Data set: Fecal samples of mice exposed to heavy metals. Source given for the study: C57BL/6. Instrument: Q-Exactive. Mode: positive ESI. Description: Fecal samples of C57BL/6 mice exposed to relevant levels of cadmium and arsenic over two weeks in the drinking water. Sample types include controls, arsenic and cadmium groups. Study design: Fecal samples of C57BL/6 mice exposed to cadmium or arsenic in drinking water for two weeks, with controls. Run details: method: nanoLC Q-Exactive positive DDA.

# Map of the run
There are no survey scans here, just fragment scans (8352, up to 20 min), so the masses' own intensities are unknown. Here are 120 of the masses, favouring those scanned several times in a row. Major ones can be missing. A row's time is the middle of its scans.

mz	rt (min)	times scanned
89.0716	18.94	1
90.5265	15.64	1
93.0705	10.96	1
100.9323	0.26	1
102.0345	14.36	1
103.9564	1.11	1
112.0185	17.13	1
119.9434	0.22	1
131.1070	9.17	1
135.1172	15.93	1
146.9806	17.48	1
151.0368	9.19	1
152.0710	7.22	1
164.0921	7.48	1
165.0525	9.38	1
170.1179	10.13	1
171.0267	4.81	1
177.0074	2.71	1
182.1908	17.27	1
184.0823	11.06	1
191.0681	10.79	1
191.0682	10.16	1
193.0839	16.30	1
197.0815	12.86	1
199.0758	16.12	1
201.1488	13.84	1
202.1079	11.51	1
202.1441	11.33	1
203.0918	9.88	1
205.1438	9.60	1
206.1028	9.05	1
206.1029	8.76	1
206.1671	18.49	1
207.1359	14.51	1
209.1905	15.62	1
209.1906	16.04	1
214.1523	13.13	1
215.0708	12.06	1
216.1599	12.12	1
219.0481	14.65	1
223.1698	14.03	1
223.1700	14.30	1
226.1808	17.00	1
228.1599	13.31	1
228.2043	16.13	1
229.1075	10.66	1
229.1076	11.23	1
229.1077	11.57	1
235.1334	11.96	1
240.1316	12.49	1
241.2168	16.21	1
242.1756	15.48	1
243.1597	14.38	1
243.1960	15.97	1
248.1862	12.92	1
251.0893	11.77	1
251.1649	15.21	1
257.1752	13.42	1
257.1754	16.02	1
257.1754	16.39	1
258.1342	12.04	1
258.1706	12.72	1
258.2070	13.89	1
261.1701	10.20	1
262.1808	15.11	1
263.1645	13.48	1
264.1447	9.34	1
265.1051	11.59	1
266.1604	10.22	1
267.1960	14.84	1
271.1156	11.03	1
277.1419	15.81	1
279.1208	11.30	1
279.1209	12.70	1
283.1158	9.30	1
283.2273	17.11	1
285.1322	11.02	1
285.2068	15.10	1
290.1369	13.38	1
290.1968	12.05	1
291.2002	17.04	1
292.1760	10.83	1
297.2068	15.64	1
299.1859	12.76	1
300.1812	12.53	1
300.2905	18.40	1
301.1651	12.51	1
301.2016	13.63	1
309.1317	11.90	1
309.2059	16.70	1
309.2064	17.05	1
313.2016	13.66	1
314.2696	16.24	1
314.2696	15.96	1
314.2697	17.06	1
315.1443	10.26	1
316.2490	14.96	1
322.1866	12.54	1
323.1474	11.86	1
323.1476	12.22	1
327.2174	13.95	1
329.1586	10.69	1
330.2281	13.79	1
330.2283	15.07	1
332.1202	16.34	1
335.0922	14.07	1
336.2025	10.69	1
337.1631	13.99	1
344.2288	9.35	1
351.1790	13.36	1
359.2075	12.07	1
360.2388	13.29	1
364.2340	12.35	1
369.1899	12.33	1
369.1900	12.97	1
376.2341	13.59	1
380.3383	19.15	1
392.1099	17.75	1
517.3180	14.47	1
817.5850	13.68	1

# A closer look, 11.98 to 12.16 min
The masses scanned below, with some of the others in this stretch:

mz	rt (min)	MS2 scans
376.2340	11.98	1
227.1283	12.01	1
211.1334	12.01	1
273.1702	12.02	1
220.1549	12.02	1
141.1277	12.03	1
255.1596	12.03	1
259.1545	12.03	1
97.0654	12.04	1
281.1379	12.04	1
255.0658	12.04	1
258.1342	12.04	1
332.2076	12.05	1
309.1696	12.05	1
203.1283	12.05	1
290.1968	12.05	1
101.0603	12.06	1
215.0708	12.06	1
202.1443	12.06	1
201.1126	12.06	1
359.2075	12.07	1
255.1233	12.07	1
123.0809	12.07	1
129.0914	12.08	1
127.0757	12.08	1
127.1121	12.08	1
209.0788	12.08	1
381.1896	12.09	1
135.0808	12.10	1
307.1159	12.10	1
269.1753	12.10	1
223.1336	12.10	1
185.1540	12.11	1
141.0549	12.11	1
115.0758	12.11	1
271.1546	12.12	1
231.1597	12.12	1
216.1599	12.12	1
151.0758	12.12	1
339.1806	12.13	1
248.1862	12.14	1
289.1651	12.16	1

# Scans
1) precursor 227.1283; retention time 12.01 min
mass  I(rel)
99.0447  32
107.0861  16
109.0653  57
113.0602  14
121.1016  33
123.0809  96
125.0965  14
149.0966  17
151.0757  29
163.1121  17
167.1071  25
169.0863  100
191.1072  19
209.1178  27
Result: C12H19O4+; most likely C12H18O4 as [M+H]+. No structure assigned.

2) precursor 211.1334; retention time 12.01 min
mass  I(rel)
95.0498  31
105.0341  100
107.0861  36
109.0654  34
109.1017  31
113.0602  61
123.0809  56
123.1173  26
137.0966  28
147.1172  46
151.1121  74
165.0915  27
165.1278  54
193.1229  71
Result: C12H19O3+; most likely C12H18O3 as [M+H]+. No structure assigned.

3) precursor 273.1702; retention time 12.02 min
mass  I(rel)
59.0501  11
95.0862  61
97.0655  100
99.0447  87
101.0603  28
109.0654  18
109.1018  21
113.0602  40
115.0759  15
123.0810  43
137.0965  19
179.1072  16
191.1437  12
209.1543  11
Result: C14H25O5+; most likely C14H24O5 as [M+H]+. No structure assigned.

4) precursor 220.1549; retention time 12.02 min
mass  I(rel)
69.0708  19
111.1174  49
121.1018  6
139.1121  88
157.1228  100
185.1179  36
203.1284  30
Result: C10H22NO4+; most likely C10H18O4 as [M+NH4]+. No structure assigned.

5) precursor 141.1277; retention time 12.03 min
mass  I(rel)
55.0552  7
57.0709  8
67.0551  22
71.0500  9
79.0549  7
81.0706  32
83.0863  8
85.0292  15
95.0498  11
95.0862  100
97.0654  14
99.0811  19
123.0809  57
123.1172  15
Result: C9H17O+; most likely C9H16O as [M+H]+. No structure assigned.

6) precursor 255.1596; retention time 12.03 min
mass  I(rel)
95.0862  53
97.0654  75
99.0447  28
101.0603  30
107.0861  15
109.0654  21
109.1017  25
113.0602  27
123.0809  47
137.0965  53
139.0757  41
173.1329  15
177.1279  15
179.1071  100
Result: Peaks explained: 179.1071 C11H15O2+, 137.0965 C9H13O+, 97.0654 C6H9O+, 95.0862 C7H11+. Composition C14H23O4+; not identified further.

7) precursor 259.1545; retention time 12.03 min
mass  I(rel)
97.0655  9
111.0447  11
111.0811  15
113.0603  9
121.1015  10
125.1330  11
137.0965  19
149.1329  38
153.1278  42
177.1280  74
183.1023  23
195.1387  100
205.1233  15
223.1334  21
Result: Fragment formulas: 223.1334 C13H19O3+, 195.1387 C12H19O2+, 183.1023 C10H15O3+, 177.1280 C12H17O+, 153.1278 C10H17O+, 149.1329 C11H17+. C13H23O5+; most likely C13H22O5 as [M+H]+. No structure assigned.

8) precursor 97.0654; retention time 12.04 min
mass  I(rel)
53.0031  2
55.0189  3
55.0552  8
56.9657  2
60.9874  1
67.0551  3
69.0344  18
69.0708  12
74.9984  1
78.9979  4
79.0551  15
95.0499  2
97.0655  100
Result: Composition C6H9O+; not identified further. Possibly formed in the source.

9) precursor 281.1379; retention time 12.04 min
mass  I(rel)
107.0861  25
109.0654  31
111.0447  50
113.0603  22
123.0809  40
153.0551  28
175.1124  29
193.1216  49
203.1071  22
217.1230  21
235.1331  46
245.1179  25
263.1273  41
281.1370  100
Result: Mass differences fit H2O to 263.1273, 2 H2O to 245.1179, CH2O2 to 235.1331, CH2O2 + H2O to 217.1230. Tentative composition C13H22NaO5+. Another ion of the same compound would help confirm this.

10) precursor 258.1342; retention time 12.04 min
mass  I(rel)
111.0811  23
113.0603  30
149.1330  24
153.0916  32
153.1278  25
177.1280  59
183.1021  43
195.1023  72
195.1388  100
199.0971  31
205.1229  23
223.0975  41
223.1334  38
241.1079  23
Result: Mass differences fit NH3 to 241.1079, H2O + NH3 to 223.0975, C2H5NO2 to 183.1021. Composition C12H20NO5+; not identified further.

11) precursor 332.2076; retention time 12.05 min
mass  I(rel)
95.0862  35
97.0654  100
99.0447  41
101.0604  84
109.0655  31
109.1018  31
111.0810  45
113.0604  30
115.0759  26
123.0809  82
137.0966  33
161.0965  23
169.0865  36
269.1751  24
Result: C16H30NO6+; most likely C16H26O6 as [M+NH4]+. No structure assigned.

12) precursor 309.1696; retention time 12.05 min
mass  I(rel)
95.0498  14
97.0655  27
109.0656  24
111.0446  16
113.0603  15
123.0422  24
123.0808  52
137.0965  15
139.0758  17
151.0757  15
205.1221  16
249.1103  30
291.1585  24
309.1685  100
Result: Small ions: 109.0656 C7H9O+, 97.0655 C6H9O+, 95.0498 C6H7O+. Candidate ion formulas, none certain: C15H26NaO5+ 0.09.

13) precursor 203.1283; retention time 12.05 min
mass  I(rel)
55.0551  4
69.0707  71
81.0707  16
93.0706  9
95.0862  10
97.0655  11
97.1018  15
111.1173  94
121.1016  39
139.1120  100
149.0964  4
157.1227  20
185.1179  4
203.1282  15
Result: Comes out with scan 4, and the two masses fit one molecule, C10H18O4, as [M+NH4]+ there and [M+H]+ here. Assigned ions: 139.1120 C9H15O+, 111.1173 C8H15+, 69.0707 C5H9+. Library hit: Sebacic acid; C10H18O4; [M+H]+; O=C(O)CCCCCCCCC(=O)O. Shorthand FA 10:1;O2. Stereochemistry is not determined.

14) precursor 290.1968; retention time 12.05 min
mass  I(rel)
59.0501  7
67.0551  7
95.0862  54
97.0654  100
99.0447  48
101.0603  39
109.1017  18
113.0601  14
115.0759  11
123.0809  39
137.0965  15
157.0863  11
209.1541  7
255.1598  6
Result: Comes out with scan 3, and together they fit one molecule, C14H24O5, as [M+H]+ there and [M+NH4]+ here. So this ion is probably C14H28NO5+.

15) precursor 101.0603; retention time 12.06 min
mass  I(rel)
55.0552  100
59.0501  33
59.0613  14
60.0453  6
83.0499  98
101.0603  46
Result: Composition C5H9O2+; not identified further. Class: Lactones.

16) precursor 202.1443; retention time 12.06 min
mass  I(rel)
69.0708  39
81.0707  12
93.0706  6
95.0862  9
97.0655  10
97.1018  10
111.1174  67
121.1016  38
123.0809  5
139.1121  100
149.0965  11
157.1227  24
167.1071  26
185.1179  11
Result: Fragment formulas: 139.1121 C9H15O+, 121.1016 C9H13+, 111.1174 C8H15+, 69.0708 C5H9+. C10H20NO3+; most likely C10H16O3 as [M+NH4]+. No structure assigned.

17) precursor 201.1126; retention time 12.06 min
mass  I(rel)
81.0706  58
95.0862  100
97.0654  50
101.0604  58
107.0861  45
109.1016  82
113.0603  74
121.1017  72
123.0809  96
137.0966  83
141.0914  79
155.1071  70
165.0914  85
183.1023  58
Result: Peaks explained: 165.0914 C10H13O2+, 137.0966 C9H13O+, 109.1016 C8H13+, 95.0862 C7H11+. Composition C10H17O4+; not identified further.

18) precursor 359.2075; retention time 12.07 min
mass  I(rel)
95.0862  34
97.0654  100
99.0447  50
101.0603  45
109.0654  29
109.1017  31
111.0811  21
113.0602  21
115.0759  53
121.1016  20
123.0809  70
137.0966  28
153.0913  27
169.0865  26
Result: Composition C18H31O7+; not identified further.

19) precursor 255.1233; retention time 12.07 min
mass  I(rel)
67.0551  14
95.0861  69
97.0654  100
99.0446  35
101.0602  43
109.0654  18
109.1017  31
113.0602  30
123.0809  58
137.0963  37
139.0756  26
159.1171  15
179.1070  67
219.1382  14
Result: Composition C13H19O5+; not identified further.

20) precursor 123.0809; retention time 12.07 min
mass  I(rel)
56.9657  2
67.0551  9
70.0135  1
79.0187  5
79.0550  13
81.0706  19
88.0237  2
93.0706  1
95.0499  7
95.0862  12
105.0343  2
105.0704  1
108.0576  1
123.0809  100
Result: Assigned ions: 95.0862 C7H11+, 81.0706 C6H9+, 79.0550 C6H7+, 67.0551 C5H7+. Composition C8H11O+; not identified further.

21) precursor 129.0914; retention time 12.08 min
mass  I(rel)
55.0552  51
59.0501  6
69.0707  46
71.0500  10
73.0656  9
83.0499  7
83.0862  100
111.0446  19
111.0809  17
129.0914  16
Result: Assigned product ions: 111.0809 C7H11O+, 83.0862 C6H11+, 69.0707 C5H9+, 55.0552 C4H7+. C7H13O2+; most likely C7H12O2 as [M+H]+. No structure assigned.

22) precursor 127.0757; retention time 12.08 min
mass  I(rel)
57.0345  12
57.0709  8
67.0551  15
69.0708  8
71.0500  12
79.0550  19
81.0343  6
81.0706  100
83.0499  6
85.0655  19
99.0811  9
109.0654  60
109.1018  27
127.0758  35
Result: Composition C7H11O2+; not identified further.

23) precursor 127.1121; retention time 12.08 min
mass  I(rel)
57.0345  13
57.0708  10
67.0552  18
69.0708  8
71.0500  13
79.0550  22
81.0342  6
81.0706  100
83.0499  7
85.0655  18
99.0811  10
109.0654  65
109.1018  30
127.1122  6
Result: Fragments: 109.1018 C8H13+, 81.0706 C6H9+, 79.0550 C6H7+. C8H15O+; most likely C8H14O as [M+H]+. No structure assigned.

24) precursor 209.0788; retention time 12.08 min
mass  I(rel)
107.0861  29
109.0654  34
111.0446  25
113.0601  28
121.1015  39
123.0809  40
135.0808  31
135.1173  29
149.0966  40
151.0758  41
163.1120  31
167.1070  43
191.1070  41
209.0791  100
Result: C9H14NaO4+; most likely C9H14O4 as [M+Na]+. No structure assigned. Another ion of the same compound would help confirm this.

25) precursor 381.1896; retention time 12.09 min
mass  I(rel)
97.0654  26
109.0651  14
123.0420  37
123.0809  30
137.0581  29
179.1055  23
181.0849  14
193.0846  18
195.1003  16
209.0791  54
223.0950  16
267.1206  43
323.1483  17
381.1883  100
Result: Small ions: 97.0654 C6H9O+. Candidate ion formulas, none certain: C18H30NaO7+ 0.12.

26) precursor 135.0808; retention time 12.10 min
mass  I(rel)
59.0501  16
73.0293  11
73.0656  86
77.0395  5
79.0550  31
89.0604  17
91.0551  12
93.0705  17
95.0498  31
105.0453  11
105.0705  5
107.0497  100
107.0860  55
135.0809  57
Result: Fragments: 107.0860 C8H11+, 107.0497 C7H7O+, 95.0498 C6H7O+, 79.0550 C6H7+. Composition C9H11O+; not identified further.

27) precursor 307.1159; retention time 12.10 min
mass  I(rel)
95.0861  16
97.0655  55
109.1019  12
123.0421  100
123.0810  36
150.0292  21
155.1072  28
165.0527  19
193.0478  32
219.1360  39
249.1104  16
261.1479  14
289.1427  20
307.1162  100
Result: C14H20NaO6+; most likely C14H20O6 as [M+Na]+. No structure assigned.

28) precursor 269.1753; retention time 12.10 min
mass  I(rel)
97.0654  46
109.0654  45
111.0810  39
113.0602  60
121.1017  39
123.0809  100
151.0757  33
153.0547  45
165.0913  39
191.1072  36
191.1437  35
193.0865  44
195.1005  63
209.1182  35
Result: Composition C15H25O4+; not identified further.

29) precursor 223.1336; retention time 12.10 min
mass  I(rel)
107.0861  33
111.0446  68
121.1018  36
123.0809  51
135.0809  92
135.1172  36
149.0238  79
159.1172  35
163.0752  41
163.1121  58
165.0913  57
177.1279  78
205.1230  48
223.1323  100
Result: Comes out with scan 7, and the two masses fit one molecule, C13H22O5, as [M+H]+ there and [M+H-2H2O]+ here. From this scan alone: Mass differences fit H2O to 205.1230, CH2O2 to 177.1279, C2H4O2 to 163.1121, CH2O2 + H2O to 159.1172. Small ions: 159.1172 C12H15+, 135.1172 C10H15+, 121.1018 C9H13+, 107.0861 C8H11+.

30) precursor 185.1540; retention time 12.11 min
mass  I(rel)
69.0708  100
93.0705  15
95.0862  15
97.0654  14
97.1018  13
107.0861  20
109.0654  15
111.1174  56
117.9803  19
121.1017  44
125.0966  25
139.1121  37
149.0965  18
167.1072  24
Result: Composition C11H21O2+; not identified further.

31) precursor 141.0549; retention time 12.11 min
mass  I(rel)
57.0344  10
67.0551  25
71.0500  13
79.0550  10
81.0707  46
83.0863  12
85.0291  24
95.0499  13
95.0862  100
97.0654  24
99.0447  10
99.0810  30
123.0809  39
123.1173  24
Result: Mass differences fit C2H2O to 99.0447, CO2 to 97.0654, CH2O2 to 95.0499, C2H2O3 to 67.0551. Fragment formulas: 85.0291 C4H5O2+, 67.0551 C5H7+. Composition C7H9O3+; not identified further.

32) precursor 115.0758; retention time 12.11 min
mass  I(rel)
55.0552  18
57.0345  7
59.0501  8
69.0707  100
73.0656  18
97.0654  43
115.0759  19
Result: Composition C6H11O2+; not identified further. Class: Lactones.

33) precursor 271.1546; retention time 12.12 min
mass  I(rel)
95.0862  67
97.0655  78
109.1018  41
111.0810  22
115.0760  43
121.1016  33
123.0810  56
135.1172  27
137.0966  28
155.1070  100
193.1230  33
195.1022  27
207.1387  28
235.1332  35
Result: C14H23O5+; most likely C14H22O5 as [M+H]+. No structure assigned.

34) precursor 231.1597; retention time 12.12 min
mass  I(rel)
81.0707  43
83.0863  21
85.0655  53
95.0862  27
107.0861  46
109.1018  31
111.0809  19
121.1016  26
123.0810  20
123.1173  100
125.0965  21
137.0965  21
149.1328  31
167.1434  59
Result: Assigned product ions: 167.1434 C11H19O+, 149.1328 C11H17+, 123.1173 C9H15+, 107.0861 C8H11+, 85.0655 C5H9O+, 81.0707 C6H9+. C12H23O4+; most likely C12H22O4 as [M+H]+. No structure assigned.

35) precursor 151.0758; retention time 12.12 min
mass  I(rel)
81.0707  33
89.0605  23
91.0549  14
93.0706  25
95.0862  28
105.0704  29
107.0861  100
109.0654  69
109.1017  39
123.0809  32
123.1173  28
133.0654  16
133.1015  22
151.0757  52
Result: Fragment formulas: 109.0654 C7H9O+, 107.0861 C8H11+, 105.0704 C8H9+, 95.0862 C7H11+, 93.0706 C7H9+, 81.0707 C6H9+. Composition C9H11O2+; not identified further.

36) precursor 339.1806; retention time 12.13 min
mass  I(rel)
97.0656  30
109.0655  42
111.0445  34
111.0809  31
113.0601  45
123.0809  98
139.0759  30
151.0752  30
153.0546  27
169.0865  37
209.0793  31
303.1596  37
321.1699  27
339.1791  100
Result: Mass differences fit H2O to 321.1699, 2 H2O to 303.1596. Small ions: 109.0655 C7H9O+, 97.0656 C6H9O+. Candidate ion formulas, none certain: C12H28N4O5P+ 0.20.

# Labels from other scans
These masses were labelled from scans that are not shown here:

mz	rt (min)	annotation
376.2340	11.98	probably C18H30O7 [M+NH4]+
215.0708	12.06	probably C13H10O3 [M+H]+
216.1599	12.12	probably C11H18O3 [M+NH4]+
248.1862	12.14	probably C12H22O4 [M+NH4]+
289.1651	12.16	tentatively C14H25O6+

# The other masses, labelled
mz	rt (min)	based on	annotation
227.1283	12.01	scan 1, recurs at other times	probably C12H18O4 [M+H]+ (perhaps background, or a peak's tail)
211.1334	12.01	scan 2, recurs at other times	probably C12H18O3 [M+H]+ (perhaps background, or a peak's tail)
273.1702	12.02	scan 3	probably C14H24O5 [M+H]+
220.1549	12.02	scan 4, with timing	probably [M+NH4]+ of the molecule that gives 203.1283 (putatively Sebacic acid)
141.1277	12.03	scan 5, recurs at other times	probably C9H16O [M+H]+ (perhaps background, or a peak's tail)
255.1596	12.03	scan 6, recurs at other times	C14H23O4+ (perhaps background, or a peak's tail)
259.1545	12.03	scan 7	probably C13H22O5 [M+H]+
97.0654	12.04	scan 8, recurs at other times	C6H9O+ (perhaps background, or a peak's tail)
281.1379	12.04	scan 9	tentatively C13H22NaO5+
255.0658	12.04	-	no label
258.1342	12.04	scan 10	C12H20NO5+
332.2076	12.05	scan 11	probably C16H26O6 [M+NH4]+
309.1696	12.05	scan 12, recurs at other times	no label (perhaps background, or a peak's tail)
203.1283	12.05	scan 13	putatively Sebacic acid, C10H18O4 [M+H]+
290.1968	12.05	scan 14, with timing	probably [M+NH4]+ of the molecule that gives 273.1702 (C14H24O5)
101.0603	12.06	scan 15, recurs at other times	C5H9O2+ (perhaps background, or a peak's tail)
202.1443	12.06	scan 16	probably C10H16O3 [M+NH4]+
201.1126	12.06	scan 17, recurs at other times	C10H17O4+ (perhaps background, or a peak's tail)
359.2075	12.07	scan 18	C18H31O7+
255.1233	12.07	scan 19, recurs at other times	C13H19O5+ (perhaps background, or a peak's tail)
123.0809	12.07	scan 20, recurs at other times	C8H11O+ (perhaps background, or a peak's tail)
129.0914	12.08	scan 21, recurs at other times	probably C7H12O2 [M+H]+ (perhaps background, or a peak's tail)
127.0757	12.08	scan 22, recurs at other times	C7H11O2+ (perhaps background, or a peak's tail)
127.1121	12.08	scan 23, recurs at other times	probably C8H14O [M+H]+ (perhaps background, or a peak's tail)
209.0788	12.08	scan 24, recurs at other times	probably C9H14O4 [M+Na]+ (perhaps background, or a peak's tail)
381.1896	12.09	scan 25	no label
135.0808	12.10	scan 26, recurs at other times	C9H11O+ (perhaps background, or a peak's tail)
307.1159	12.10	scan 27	probably C14H20O6 [M+Na]+
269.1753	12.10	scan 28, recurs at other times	C15H25O4+ (perhaps background, or a peak's tail)
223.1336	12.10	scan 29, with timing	probably [M+H-2H2O]+ of the molecule that gives 259.1545 (C13H22O5)
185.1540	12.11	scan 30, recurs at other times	C11H21O2+ (perhaps background, or a peak's tail)
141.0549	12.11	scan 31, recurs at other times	probably C7H9O3+ (perhaps background, or a peak's tail)
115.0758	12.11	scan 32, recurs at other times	C6H11O2+ (perhaps background, or a peak's tail)
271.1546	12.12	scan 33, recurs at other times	probably C14H22O5 [M+H]+ (perhaps background, or a peak's tail)
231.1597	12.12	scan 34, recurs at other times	probably C12H22O4 [M+H]+ (perhaps background, or a peak's tail)
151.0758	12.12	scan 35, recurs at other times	C9H11O2+ (perhaps background, or a peak's tail)
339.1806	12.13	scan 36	no label

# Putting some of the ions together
- At 12.02 min, 2 masses probably come from one molecule, C14H24O5: 273.1702 [M+H]+ and 290.1968 [M+NH4]+.
- At 12.03 min, 2 masses probably come from one molecule, C13H22O5: 259.1545 [M+H]+ and 223.1336 [M+H-2H2O]+.
- At 12.05 min, 2 masses probably come from one molecule, putatively Sebacic acid (C10H18O4): 203.1283 [M+H]+ and 220.1549 [M+NH4]+.